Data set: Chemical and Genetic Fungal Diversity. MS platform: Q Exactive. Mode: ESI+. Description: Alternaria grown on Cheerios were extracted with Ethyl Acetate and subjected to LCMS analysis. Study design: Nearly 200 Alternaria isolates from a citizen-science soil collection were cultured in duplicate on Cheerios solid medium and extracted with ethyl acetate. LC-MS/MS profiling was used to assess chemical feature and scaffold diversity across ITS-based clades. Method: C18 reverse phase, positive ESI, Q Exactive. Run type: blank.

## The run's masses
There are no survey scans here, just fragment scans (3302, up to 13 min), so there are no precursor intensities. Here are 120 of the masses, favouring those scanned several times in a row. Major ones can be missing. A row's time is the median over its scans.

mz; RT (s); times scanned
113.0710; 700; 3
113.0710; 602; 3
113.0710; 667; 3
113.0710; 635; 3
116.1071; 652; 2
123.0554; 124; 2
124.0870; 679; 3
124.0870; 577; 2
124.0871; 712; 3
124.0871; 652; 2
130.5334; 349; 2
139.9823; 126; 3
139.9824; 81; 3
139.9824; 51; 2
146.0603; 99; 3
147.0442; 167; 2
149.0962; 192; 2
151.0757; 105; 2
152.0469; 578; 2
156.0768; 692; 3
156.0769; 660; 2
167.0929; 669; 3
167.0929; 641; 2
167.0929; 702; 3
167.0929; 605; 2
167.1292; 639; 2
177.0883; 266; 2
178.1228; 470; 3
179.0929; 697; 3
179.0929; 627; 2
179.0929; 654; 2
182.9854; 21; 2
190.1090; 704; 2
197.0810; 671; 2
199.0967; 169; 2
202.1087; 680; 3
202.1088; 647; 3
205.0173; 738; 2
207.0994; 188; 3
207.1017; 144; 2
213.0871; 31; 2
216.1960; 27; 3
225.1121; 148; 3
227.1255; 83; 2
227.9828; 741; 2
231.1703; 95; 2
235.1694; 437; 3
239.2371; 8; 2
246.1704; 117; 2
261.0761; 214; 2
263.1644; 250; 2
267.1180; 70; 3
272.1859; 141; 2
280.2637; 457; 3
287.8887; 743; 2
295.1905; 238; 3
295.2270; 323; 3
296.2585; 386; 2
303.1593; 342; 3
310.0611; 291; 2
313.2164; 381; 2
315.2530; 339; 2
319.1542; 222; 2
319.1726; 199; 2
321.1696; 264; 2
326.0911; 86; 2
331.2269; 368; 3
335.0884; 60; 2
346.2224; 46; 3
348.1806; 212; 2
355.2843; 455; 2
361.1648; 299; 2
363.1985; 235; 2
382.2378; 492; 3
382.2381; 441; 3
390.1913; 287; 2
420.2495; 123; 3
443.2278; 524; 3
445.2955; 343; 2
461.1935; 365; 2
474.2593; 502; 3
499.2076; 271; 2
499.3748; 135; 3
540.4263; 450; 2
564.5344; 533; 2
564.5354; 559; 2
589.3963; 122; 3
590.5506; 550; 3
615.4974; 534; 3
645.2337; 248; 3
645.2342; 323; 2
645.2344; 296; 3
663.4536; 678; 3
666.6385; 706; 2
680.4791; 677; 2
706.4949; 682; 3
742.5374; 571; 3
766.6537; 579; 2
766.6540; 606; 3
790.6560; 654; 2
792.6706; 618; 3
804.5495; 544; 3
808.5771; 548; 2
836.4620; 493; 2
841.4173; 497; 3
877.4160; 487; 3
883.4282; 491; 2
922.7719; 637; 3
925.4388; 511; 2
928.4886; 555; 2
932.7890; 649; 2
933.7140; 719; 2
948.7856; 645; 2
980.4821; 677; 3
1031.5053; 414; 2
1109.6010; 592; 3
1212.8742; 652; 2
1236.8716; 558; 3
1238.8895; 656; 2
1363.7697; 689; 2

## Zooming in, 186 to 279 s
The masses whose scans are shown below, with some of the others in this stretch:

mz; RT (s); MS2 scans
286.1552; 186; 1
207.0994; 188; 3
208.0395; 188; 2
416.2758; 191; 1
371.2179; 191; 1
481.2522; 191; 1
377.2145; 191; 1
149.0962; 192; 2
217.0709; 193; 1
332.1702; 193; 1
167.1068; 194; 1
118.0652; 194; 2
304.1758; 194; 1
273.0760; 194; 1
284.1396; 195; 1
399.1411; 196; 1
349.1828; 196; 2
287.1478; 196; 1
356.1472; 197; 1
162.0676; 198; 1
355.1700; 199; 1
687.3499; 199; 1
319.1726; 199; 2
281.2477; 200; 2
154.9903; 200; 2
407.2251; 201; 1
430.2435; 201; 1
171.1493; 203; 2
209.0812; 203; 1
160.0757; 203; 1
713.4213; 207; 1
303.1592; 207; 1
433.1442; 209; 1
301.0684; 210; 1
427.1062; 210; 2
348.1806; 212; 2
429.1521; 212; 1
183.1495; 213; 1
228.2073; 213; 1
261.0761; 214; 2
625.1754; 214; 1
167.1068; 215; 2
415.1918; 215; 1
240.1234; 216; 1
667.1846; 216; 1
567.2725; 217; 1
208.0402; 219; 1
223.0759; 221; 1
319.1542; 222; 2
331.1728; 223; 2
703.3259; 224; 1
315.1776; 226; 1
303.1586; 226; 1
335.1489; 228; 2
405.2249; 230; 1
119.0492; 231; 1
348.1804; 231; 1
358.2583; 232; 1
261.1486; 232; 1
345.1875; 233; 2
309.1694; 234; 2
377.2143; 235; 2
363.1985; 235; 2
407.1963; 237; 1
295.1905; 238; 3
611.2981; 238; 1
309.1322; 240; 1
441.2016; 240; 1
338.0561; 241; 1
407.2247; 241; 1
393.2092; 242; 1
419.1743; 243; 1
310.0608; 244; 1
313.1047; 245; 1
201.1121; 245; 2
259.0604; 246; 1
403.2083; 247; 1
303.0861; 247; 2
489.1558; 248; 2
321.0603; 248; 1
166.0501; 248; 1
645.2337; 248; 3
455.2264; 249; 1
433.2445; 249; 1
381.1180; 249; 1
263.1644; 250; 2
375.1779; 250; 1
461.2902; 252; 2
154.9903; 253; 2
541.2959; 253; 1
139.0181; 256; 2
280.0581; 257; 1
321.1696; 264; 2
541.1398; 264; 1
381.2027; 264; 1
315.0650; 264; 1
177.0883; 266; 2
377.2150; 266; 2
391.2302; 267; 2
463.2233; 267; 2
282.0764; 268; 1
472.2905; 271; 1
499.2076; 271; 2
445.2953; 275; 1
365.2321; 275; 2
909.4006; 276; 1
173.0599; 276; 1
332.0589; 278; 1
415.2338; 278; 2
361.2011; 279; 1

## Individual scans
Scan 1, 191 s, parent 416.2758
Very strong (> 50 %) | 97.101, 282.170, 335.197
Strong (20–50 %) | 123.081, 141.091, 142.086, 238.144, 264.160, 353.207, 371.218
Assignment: Precursor loses C2H7N to 371.218. Tentative formulas, best first: C20H38N3O6+, score 0.53. If right, neutral C20H37N3O6, [M+H]+. Under C20H38N3O6+: assigned product ions: 371.218 C18H31N2O6+, 353.207 C18H29N2O5+, 335.197 C18H27N2O4+, 282.170 C15H24NO4+, 238.144 C13H20NO3+, 142.086 C7H12NO2+, 141.091 C8H13O2+, 123.081 C8H11O+, 97.101 C7H13+. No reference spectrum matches.

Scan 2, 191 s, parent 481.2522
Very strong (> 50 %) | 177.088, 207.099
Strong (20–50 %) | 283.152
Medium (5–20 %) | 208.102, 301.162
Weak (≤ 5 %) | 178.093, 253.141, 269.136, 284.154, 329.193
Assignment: C22H38N2NaO8+; most likely C11H19NO4 as [2M+Na]+. No structure assigned. Another ion of the same compound would help confirm this. (p = 0.79).
Peak assignments: 301.162 C13H26NaO6+ (C9H12N2O2 lost); 283.152 C13H24NaO5+ (C9H14N2O3 lost); 253.141 C12H22NaO4+; 207.099 C10H16NaO3+; 177.088 C9H14NaO2+

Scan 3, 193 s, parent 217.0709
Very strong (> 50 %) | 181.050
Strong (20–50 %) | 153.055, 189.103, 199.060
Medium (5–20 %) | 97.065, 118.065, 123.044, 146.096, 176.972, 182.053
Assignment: Best ion formula, uncertain: C9H13O6+. The call may need more than this one scan. (p = 0.84).
Peak assignments: 199.060 C9H11O5+ (H2O lost); 181.050 C9H9O4+ (2 H2O lost); 153.055 C8H9O3+ (CH2O2 + H2O lost); 123.044 C7H7O2+ (C2H6O4 lost); 97.065 C6H9O+ (C3H4O5 lost)

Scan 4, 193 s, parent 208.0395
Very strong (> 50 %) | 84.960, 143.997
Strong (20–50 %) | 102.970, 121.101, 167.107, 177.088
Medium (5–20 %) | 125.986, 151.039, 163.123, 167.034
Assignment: Formula: undetermined. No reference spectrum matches.

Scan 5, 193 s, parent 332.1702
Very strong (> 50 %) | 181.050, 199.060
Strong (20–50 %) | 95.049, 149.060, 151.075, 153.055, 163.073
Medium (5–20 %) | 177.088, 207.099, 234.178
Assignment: Best ion formula, uncertain: C15H26NO7+. A better scan would help confirm this. (p = 0.81).
Peak assignments: 199.060 C9H11O5+ (C6H15NO2 lost); 181.050 C9H9O4+; 153.055 C8H9O3+ (C7H17NO4 lost); 151.075 C9H11O2+ (C6H15NO5 lost); 149.060 C9H9O2+; 95.049 C6H7O+

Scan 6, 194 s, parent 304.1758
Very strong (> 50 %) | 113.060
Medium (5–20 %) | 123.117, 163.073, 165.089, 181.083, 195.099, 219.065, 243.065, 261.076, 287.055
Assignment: Likely C=C(C)C(=O)OCCOCCOCCOC(=O)C(=C)C (C14H22O6, [M+NH4]+). (p = 0.71).
Ranked candidates for C14H22O6 [M+NH4]+: 0.71 C=C(C)C(=O)OCCOCCOCCOC(=O)C(=C)C; 0.29 something else
Peak assignments: 123.117 C9H15+ (C5H11NO6 lost); 113.060 C6H9O2+ from *CCOC(=O)C(=C)C

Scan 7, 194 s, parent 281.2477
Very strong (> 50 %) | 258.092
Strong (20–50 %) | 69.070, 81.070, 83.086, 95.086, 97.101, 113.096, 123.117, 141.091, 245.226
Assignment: Ion formula C18H33O2+; adduct and structure open. (p = 1.00).
Peak assignments: 245.226 C18H29+ (2 H2O lost); 141.091 C8H13O2+ (C10H20 lost); 123.117 C9H15+ (C9H18O2 lost); 113.096 C7H13O+ (C11H20O lost); 97.101 C7H13+ (C11H20O2 lost); 95.086 C7H11+ (C11H22O2 lost); 83.086 C6H11+ (C12H22O2 lost); 81.070 C6H9+; 69.070 C5H9+

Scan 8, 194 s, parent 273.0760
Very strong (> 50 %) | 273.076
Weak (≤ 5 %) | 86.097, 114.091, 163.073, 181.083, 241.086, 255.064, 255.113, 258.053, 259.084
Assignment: By mass alone: 114.091 C6H12NO+, 86.097 C5H12N+. Possible markers: 86.097 (leucine or isoleucine immonium). Formula: undetermined. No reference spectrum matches.

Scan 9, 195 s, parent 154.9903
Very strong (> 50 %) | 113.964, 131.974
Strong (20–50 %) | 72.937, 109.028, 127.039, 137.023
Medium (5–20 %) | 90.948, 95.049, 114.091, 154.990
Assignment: Probably not a sample metabolite as such: iron adduct ion, FeC4H7N2O+. (p = 0.93)

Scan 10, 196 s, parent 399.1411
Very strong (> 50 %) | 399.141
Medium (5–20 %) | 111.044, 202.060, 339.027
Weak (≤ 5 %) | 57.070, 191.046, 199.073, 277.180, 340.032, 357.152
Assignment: Best ion formula, uncertain: C20H24NaO7+. (p = 0.59).
Ranked candidates for C20H24O7 [M+Na]+: 0.14 COc1cc(C(O)C(CO)Oc2ccc(C=CCO)cc2OC)ccc1O; 0.03 COc1cc(C(O)C(CO)c2cc(C=CCO)cc(OC)c2O)ccc1O; 0.83 something else
Peak assignments: 399.141 C20H24NaO7+ (precursor); 202.060 C10H11NaO3+•; 199.073 C11H12NaO2+; 191.046 C12H8NaO+; 111.044 C6H7O2+; 57.070 C4H9+

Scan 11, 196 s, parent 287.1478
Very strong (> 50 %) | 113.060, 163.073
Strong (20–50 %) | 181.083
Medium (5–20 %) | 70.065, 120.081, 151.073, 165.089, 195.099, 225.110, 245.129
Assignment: Best ion formula, uncertain: C14H23O6+. Another ion of the same compound would help confirm this. Some main peaks are unassigned, so the spectrum may be mixed.

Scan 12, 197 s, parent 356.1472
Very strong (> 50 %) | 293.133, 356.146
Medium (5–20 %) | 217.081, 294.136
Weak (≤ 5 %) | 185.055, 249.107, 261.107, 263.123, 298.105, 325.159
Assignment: Ion formula C18H23NNaO5+; adduct and structure open. Another ion of the same compound would help confirm this.

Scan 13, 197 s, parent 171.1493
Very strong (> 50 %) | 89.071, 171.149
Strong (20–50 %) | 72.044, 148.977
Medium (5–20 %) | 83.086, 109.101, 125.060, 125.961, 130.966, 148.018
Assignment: Tentatively 3-Cyclohexyl-1,1-dimethylurea, CN(C)C(=O)NC1CCCCC1 (C9H18N2O, [M+H]+). (p = 0.55).
Ranked candidates for C9H18N2O [M+H]+: 0.55 3-Cyclohexyl-1,1-dimethylurea, CN(C)C(=O)NC1CCCCC1; 0.45 something else
Peak assignments: 171.149 C9H19N2O+ (precursor); 109.101 C8H13+ (CH6N2O lost); 89.071 C3H9N2O+ (C6H10 lost); 83.086 C6H11+ (C3H8N2O lost); 72.044 C3H6NO+ (C6H13N lost)

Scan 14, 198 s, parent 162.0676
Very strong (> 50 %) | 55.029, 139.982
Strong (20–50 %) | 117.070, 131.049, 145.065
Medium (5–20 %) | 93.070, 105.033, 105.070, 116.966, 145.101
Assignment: By mass alone: 117.070 C9H9+, 105.070 C8H9+, 93.070 C7H9+, 55.029 C2H3N2+. Formula: undetermined. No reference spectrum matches.

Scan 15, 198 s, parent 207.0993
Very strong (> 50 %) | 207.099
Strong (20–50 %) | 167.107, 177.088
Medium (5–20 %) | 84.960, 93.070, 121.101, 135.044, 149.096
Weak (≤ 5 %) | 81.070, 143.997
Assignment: Best ion formula, uncertain: C10H16NaO3+. A better scan would help confirm this. (p = 0.79).
Peak assignments: 207.099 C10H16NaO3+ (precursor); 177.088 C9H14NaO2+ (CH2O lost); 167.107 C10H15O2+ (HNaO lost); 149.096 C10H13O+; 121.101 C9H13+ (CH3NaO3 lost); 93.070 C7H9+ (C3H7NaO3 lost); 81.070 C6H9+ (C4H7NaO3 lost)

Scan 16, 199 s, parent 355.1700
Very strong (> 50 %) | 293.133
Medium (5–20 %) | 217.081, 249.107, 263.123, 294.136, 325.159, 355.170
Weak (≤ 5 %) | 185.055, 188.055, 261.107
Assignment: Best ion formula, uncertain: C12H24N6NaO5+. (p = 0.67).
Ranked candidates for C12H24N6O5 [M+Na]+: 0.20 COCN(COC)c1nc(NCO)nc(N(COC)COC)n1; 0.15 COCNc1nc(N(CO)COC)nc(N(COC)COC)n1; 0.65 something else
Peak assignments: 355.170 C12H24N6NaO5+ (precursor); 325.159 C11H22N6NaO4+ (CH2O lost); 293.133 C10H18N6NaO3+ (C2H6O2 lost); 263.123 C9H16N6NaO2+ (C3H8O3 lost); 249.107 C8H14N6NaO2+ (C4H10O3 lost)

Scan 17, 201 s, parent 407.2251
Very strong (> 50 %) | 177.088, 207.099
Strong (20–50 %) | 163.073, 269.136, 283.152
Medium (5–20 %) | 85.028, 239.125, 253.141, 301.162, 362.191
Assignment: C15H31N6O7+; most likely C15H30N6O7 as [M+H]+. No structure assigned. (p = 0.74).
Ranked candidates for C15H30N6O7 [M+H]+: 0.49 COCOCN(COC)c1nc(N(CO)COC)nc(N(COC)COC)n1; 0.51 something else
Peak assignments: 362.191 C13H26N6O6+•; 301.162 C11H21N6O4+ (C4H10O3 lost); 207.099 C8H11N6O+; 177.088 C7H9N6+; 163.073 C6H7N6+; 85.028 C4H5O2+

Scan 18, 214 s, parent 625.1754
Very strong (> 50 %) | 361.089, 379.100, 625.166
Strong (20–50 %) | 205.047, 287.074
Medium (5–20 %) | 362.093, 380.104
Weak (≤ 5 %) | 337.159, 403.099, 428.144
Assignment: Tentative formulas, best first: C22H34N4O15P+, score 0.10. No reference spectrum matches.

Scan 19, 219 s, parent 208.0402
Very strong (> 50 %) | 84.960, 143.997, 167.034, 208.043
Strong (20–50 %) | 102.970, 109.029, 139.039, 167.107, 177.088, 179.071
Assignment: Formula: undetermined. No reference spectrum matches.

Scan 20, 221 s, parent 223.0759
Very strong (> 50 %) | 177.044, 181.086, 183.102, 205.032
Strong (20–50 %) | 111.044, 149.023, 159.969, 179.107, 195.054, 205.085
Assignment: Formula: undetermined. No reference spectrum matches.

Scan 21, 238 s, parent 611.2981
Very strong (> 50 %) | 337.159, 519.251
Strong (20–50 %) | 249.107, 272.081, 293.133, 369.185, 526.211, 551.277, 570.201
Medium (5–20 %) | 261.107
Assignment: Precursor loses C2H4O2 to 551.277. Formula: undetermined. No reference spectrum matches.

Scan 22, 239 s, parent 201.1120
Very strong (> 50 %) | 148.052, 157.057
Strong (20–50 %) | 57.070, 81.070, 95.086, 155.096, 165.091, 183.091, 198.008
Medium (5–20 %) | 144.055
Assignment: C10H17O4+; most likely C10H16O4 as [M+H]+. No structure assigned.

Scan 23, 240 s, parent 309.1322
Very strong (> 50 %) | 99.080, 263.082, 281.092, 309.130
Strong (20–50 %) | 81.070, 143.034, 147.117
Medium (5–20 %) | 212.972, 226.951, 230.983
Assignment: Best ion formula, uncertain: C16H21O6+. A better scan would help confirm this.

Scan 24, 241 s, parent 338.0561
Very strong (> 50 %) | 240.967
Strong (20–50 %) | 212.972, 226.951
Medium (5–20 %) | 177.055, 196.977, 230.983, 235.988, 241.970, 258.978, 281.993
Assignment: Likely inorganic or metal-containing ion. (p = 0.80)

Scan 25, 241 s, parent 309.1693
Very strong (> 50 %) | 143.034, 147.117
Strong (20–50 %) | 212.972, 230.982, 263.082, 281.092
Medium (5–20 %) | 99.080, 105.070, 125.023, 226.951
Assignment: Best ion formula, uncertain: C17H25O5+. A better scan would help confirm this. (p = 0.83).
Peak assignments: 147.117 C11H15+ (C6H10O5 lost); 143.034 C6H7O4+ (C11H18O lost); 125.023 C6H5O3+ (C11H20O2 lost); 105.070 C8H9+; 99.080 C6H11O+

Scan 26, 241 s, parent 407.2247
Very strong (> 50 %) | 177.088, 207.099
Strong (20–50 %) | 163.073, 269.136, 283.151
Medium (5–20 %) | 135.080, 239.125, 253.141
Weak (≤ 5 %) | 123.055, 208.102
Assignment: C15H31N6O7+; most likely C15H30N6O7 as [M+H]+. No structure assigned. (p = 0.75).
Ranked candidates for C15H30N6O7 [M+H]+: 0.49 COCOCN(COC)c1nc(N(CO)COC)nc(N(COC)COC)n1; 0.51 something else
Peak assignments: 207.099 C8H11N6O+; 177.088 C7H9N6+; 163.073 C6H7N6+; 135.080 C9H11O+; 123.055 C6H7N2O+

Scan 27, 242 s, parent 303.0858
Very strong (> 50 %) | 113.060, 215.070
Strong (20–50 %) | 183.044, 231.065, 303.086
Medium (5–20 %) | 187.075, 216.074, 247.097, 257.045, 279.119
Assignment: [M+H]+ of C16H14O6; a weak lead is COc1cc(C=O)cc(-c2cc(C=O)cc(OC)c2O)c1O or something close to it. (p = 0.51).
Ranked candidates for C16H14O6 [M+H]+: 0.42 COc1cc(C=O)cc(-c2cc(C=O)cc(OC)c2O)c1O; 0.58 something else
Peak assignments: 303.086 C16H15O6+ (precursor); 257.045 C14H9O5+ (C2H6O lost); 247.097 C14H15O4+ (C2O2 lost); 231.065 C13H11O4+ (C3H4O2 lost); 215.070 C13H11O3+ (C3H4O3 lost); 187.075 C12H11O2+ (C4H4O4 lost); 183.044 C12H7O2+ (C4H8O4 lost); 113.060 C6H9O2+ (C10H6O4 lost)

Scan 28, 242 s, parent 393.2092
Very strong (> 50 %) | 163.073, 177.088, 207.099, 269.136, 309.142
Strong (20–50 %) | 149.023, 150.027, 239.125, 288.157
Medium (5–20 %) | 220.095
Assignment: [M+H]+ of C14H28N6O7; a weak lead is COCOCN(CO)c1nc(N(CO)COC)nc(N(COC)COC)n1 or something close to it. (p = 0.51).
Ranked candidates for C14H28N6O7 [M+H]+: 0.32 COCOCN(CO)c1nc(N(CO)COC)nc(N(COC)COC)n1; 0.68 something else
Peak assignments: 207.099 C8H11N6O+; 177.088 C7H9N6+; 163.073 C6H7N6+; 149.023 C8H5O3+

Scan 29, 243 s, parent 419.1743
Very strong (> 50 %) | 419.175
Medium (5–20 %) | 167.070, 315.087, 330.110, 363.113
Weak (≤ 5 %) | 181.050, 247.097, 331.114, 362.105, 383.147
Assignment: Precursor loses C4H8 to 363.113. Formula: undetermined. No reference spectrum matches.

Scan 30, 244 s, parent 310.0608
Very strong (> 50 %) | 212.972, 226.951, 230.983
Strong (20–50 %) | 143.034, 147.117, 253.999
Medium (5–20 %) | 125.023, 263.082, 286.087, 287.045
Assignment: Likely inorganic or metal-containing ion. (p = 0.80)

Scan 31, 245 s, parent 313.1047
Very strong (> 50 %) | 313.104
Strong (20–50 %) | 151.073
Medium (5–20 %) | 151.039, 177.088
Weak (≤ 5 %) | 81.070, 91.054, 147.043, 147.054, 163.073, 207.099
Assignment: C16H18NaO5+; most likely C16H18O5 as [M+Na]+. No structure assigned. (p = 0.77).
Peak assignments: 313.104 C16H18NaO5+ (precursor); 177.088 C9H14NaO2+ (C7H4O3 lost); 163.073 C8H12NaO2+ (C8H6O3 lost); 151.073 C7H12NaO2+ (C9H6O3 lost); 151.039 C8H7O3+ (C8H11NaO2 lost); 91.054 C7H7+; 81.070 C6H9+

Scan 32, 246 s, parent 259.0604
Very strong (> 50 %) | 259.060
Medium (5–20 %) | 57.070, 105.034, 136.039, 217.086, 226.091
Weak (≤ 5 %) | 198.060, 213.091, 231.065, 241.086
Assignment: Ion formula C14H11O5+; adduct and structure open. A better scan would help confirm this.

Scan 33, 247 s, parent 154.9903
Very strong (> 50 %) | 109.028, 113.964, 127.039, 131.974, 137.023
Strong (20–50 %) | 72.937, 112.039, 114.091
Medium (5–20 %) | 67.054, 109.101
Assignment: Probably not a sample metabolite as such: iron adduct ion, FeC4H7N2O+. (p = 0.93)

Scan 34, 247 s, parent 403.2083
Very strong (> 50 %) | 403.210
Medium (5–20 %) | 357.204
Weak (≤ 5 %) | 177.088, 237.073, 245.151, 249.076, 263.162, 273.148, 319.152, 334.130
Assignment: Precursor loses CH2O2 to 357.204. Formula: undetermined. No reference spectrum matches.

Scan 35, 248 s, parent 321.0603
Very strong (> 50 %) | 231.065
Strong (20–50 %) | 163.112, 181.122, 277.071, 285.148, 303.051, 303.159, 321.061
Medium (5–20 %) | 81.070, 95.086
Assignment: [M+H]+ of C15H12O8; a weak lead is alternarian acid, COc1cc(O)c(C(=O)O)c(-c2c(C)cc(C(=O)O)oc2=O)c1 or something close to it.

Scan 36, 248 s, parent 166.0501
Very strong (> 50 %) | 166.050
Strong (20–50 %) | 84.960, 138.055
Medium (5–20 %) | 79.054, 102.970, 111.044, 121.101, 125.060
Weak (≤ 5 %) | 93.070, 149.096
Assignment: Best ion formula, uncertain: C8H8NO3+. (p = 0.86).
Peak assignments: 166.050 C8H8NO3+ (precursor); 138.055 C7H8NO2+ (CO lost); 111.044 C6H7O2+ (C2HNO lost); 79.054 C6H7+ (C2HNO3 lost)

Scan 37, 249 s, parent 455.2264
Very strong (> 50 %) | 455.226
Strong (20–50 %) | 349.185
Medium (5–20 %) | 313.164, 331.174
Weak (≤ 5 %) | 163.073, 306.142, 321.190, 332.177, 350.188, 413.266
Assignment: [M+Na]+ of C22H32N4O5; a weak lead is CC(C)CC1NC(=O)C(C)N(C)C(=O)CNC(=O)C(C(O)c2ccccc2)N(C)C1=O or something close to it. (p = 0.52).
Peak assignments: 455.226 C22H32N4NaO5+ (precursor); 349.185 C15H26N4NaO4+ (C7H6O lost); 331.174 C15H24N4NaO3+ (C7H8O2 lost); 321.190 C14H26N4NaO3+ (C8H6O2 lost); 313.164 C15H22N4NaO2+ (C7H10O3 lost); 306.142 C13H21N3NaO4+ (C9H11NO lost); 163.073 C8H12NaO2+

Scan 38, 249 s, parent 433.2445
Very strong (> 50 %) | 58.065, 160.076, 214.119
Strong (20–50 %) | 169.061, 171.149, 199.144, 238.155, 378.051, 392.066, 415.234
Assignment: Comes out with scan 37, and the two masses fit one molecule, C22H32N4O5, as [M+Na]+ there and [M+H]+ here. [M+H]+ of C22H32N4O5; a weak lead is CC(C)CC1NC(=O)C(C)N(C)C(=O)CNC(=O)C(C(O)c2ccccc2)N(C)C1=O or something close to it. (p = 0.65).
Peak assignments: 415.234 C22H31N4O4+ (H2O lost); 238.155 C12H20N3O2+ (C10H13NO3 lost); 214.119 C9H16N3O3+; 199.144 C10H19N2O2+; 171.149 C9H19N2O+; 169.061 C7H9N2O3+; 160.076 C10H10NO+; 58.065 C3H8N+

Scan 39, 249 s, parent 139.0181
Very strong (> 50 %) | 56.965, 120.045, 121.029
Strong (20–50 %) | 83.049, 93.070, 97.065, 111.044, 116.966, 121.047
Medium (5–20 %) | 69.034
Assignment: Probably not a sample metabolite as such: calcium adduct ion, CaC4H7N2O+. A better scan would help confirm this. (p = 0.77)

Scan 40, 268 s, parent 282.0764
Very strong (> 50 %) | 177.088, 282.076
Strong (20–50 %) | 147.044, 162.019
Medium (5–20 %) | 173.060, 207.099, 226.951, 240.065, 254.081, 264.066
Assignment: Best ion formula, uncertain: C16H12NO4+. May be an in-source fragment.

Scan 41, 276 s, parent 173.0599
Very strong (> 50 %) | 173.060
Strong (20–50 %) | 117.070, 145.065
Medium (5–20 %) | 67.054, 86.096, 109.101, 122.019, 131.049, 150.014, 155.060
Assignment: Precursor loses CO to 145.065, C2H2O to 131.049. By mass alone: 117.070 C9H9+, 67.054 C5H7+. Formula: undetermined. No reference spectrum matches.

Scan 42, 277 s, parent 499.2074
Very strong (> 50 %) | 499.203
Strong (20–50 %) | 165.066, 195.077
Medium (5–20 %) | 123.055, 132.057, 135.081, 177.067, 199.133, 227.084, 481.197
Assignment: Precursor loses H2O to 481.197. By mass alone: 135.081 C9H11O+, 123.055 C6H7N2O+. Formula: undetermined. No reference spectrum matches.

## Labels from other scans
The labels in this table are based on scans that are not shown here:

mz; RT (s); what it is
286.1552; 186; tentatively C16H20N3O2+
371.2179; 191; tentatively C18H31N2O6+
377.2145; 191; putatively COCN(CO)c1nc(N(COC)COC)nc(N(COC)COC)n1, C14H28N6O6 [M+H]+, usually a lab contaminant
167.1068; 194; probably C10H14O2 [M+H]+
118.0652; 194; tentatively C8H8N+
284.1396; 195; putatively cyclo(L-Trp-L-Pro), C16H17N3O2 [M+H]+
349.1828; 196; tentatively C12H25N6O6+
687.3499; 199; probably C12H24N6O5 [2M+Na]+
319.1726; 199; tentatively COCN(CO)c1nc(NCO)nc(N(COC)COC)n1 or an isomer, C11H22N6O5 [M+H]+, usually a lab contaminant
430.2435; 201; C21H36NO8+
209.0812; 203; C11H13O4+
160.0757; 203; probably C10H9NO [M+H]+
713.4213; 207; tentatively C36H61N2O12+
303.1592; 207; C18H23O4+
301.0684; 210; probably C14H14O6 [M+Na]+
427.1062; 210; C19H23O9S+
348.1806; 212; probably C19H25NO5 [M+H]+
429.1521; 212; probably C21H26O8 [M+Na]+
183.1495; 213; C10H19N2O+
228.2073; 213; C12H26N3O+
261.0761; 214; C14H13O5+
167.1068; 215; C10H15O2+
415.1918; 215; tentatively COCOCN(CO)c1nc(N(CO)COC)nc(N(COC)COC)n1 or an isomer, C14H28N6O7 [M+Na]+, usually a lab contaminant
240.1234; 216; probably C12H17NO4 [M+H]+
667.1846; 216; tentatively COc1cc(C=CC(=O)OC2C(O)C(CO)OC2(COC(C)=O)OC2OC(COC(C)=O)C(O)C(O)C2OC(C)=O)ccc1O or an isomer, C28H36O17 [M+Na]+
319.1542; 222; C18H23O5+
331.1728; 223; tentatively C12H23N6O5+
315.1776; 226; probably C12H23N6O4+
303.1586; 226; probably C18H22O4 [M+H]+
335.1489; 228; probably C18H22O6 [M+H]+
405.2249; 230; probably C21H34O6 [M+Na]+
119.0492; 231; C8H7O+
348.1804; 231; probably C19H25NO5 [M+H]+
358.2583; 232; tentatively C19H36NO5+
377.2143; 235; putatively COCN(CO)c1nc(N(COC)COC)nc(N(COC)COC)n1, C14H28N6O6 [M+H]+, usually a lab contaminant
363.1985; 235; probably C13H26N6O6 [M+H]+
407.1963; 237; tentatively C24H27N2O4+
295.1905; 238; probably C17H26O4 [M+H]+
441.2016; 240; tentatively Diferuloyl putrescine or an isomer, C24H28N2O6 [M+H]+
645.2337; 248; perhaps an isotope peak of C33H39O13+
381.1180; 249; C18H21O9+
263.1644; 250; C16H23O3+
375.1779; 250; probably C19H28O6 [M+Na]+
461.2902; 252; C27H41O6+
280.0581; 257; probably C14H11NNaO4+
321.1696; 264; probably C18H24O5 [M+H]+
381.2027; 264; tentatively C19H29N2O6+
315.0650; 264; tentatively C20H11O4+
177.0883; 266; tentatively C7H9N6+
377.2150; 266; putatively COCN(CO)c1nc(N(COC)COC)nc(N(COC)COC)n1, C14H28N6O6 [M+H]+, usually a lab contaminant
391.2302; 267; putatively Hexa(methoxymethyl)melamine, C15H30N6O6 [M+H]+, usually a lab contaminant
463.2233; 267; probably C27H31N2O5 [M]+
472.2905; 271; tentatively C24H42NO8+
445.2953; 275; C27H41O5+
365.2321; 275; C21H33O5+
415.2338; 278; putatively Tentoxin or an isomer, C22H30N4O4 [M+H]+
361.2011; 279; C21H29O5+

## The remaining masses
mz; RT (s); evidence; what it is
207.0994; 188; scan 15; tentatively C10H16NaO3+
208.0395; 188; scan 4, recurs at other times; unlabelled (perhaps background, or a peak's tail)
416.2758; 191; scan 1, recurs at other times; unlabelled (perhaps background, or a peak's tail)
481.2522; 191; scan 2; probably C11H19NO4 [2M+Na]+
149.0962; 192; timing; probably [M+H-H2O]+ of the molecule that gives 167.1068 (C10H14O2)
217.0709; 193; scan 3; tentatively C9H13O6+
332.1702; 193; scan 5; tentatively C15H26NO7+
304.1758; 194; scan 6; likely C=C(C)C(=O)OCCOCCOCCOC(=O)C(=C)C, C14H22O6 [M+NH4]+, usually a lab contaminant
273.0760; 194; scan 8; unlabelled
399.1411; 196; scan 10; tentatively C20H24NaO7+
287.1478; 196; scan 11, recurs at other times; tentatively C14H23O6+ (the spectrum may be mixed) (perhaps background, or a peak's tail)
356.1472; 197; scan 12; probably C18H23NNaO5+
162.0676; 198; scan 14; unlabelled
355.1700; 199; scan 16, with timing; probably [M+Na]+ of the molecule that gives 687.3499 (C12H24N6O5)
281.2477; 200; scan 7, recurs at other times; C18H33O2+ (perhaps background, or a peak's tail)
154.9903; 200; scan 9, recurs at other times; probably an iron adduct ion (perhaps background, or a peak's tail)
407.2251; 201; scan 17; probably C15H30N6O7 [M+H]+
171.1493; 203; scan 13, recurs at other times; tentatively 3-Cyclohexyl-1,1-dimethylurea, C9H18N2O [M+H]+ (perhaps background, or a peak's tail)
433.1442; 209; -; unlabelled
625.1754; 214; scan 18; unlabelled
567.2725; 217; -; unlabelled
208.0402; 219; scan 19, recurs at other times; unlabelled (perhaps background, or a peak's tail)
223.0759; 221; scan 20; unlabelled
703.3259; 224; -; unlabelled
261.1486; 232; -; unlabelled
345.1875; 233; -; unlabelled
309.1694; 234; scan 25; tentatively C17H25O5+
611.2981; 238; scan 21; unlabelled
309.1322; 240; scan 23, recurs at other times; tentatively C16H21O6+ (perhaps background, or a peak's tail)
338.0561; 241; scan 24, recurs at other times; probably an inorganic or metal-containing ion (perhaps background, or a peak's tail)
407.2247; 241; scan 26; probably C15H30N6O7 [M+H]+
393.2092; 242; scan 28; tentatively COCOCN(CO)c1nc(N(CO)COC)nc(N(COC)COC)n1 or an isomer, C14H28N6O7 [M+H]+, usually a lab contaminant
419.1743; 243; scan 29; unlabelled
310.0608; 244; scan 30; probably an inorganic or metal-containing ion
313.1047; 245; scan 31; probably C16H18O5 [M+Na]+
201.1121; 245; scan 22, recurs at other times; probably C10H16O4 [M+H]+ (perhaps background, or a peak's tail)
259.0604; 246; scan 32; probably C14H11O5+
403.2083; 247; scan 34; unlabelled
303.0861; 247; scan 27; tentatively COc1cc(C=O)cc(-c2cc(C=O)cc(OC)c2O)c1O or an isomer, C16H14O6 [M+H]+
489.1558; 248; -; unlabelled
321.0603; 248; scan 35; tentatively alternarian acid or an isomer, C15H12O8 [M+H]+
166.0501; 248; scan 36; tentatively C8H8NO3+
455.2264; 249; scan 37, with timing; probably [M+Na]+ of the molecule that gives 433.2445 (C22H32N4O5)
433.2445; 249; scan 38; tentatively CC(C)CC1NC(=O)C(C)N(C)C(=O)CNC(=O)C(C(O)c2ccccc2)N(C)C1=O or an isomer, C22H32N4O5 [M+H]+
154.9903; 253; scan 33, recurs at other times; probably an iron adduct ion (perhaps background, or a peak's tail)
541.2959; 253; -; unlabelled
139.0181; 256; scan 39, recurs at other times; probably a calcium adduct ion (perhaps background, or a peak's tail)
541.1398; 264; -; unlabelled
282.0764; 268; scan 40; tentatively C16H12NO4+
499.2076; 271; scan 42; unlabelled
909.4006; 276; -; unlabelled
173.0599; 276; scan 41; unlabelled
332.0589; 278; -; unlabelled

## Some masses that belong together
- At 194 s, 2 masses probably come from one molecule, C10H14O2: 167.1068 [M+H]+ and 149.0962 [M+H-H2O]+.
- At 199 s, 2 masses probably come from one molecule, C12H24N6O5: 687.3499 [2M+Na]+ and 355.1700 [M+Na]+.
- At 249 s, 2 masses probably come from one molecule, tentatively CC(C)CC1NC(=O)C(C)N(C)C(=O)CNC(=O)C(C(O)c2ccccc2)N(C)C1=O or an isomer (C22H32N4O5): 433.2445 [M+H]+ and 455.2264 [M+Na]+.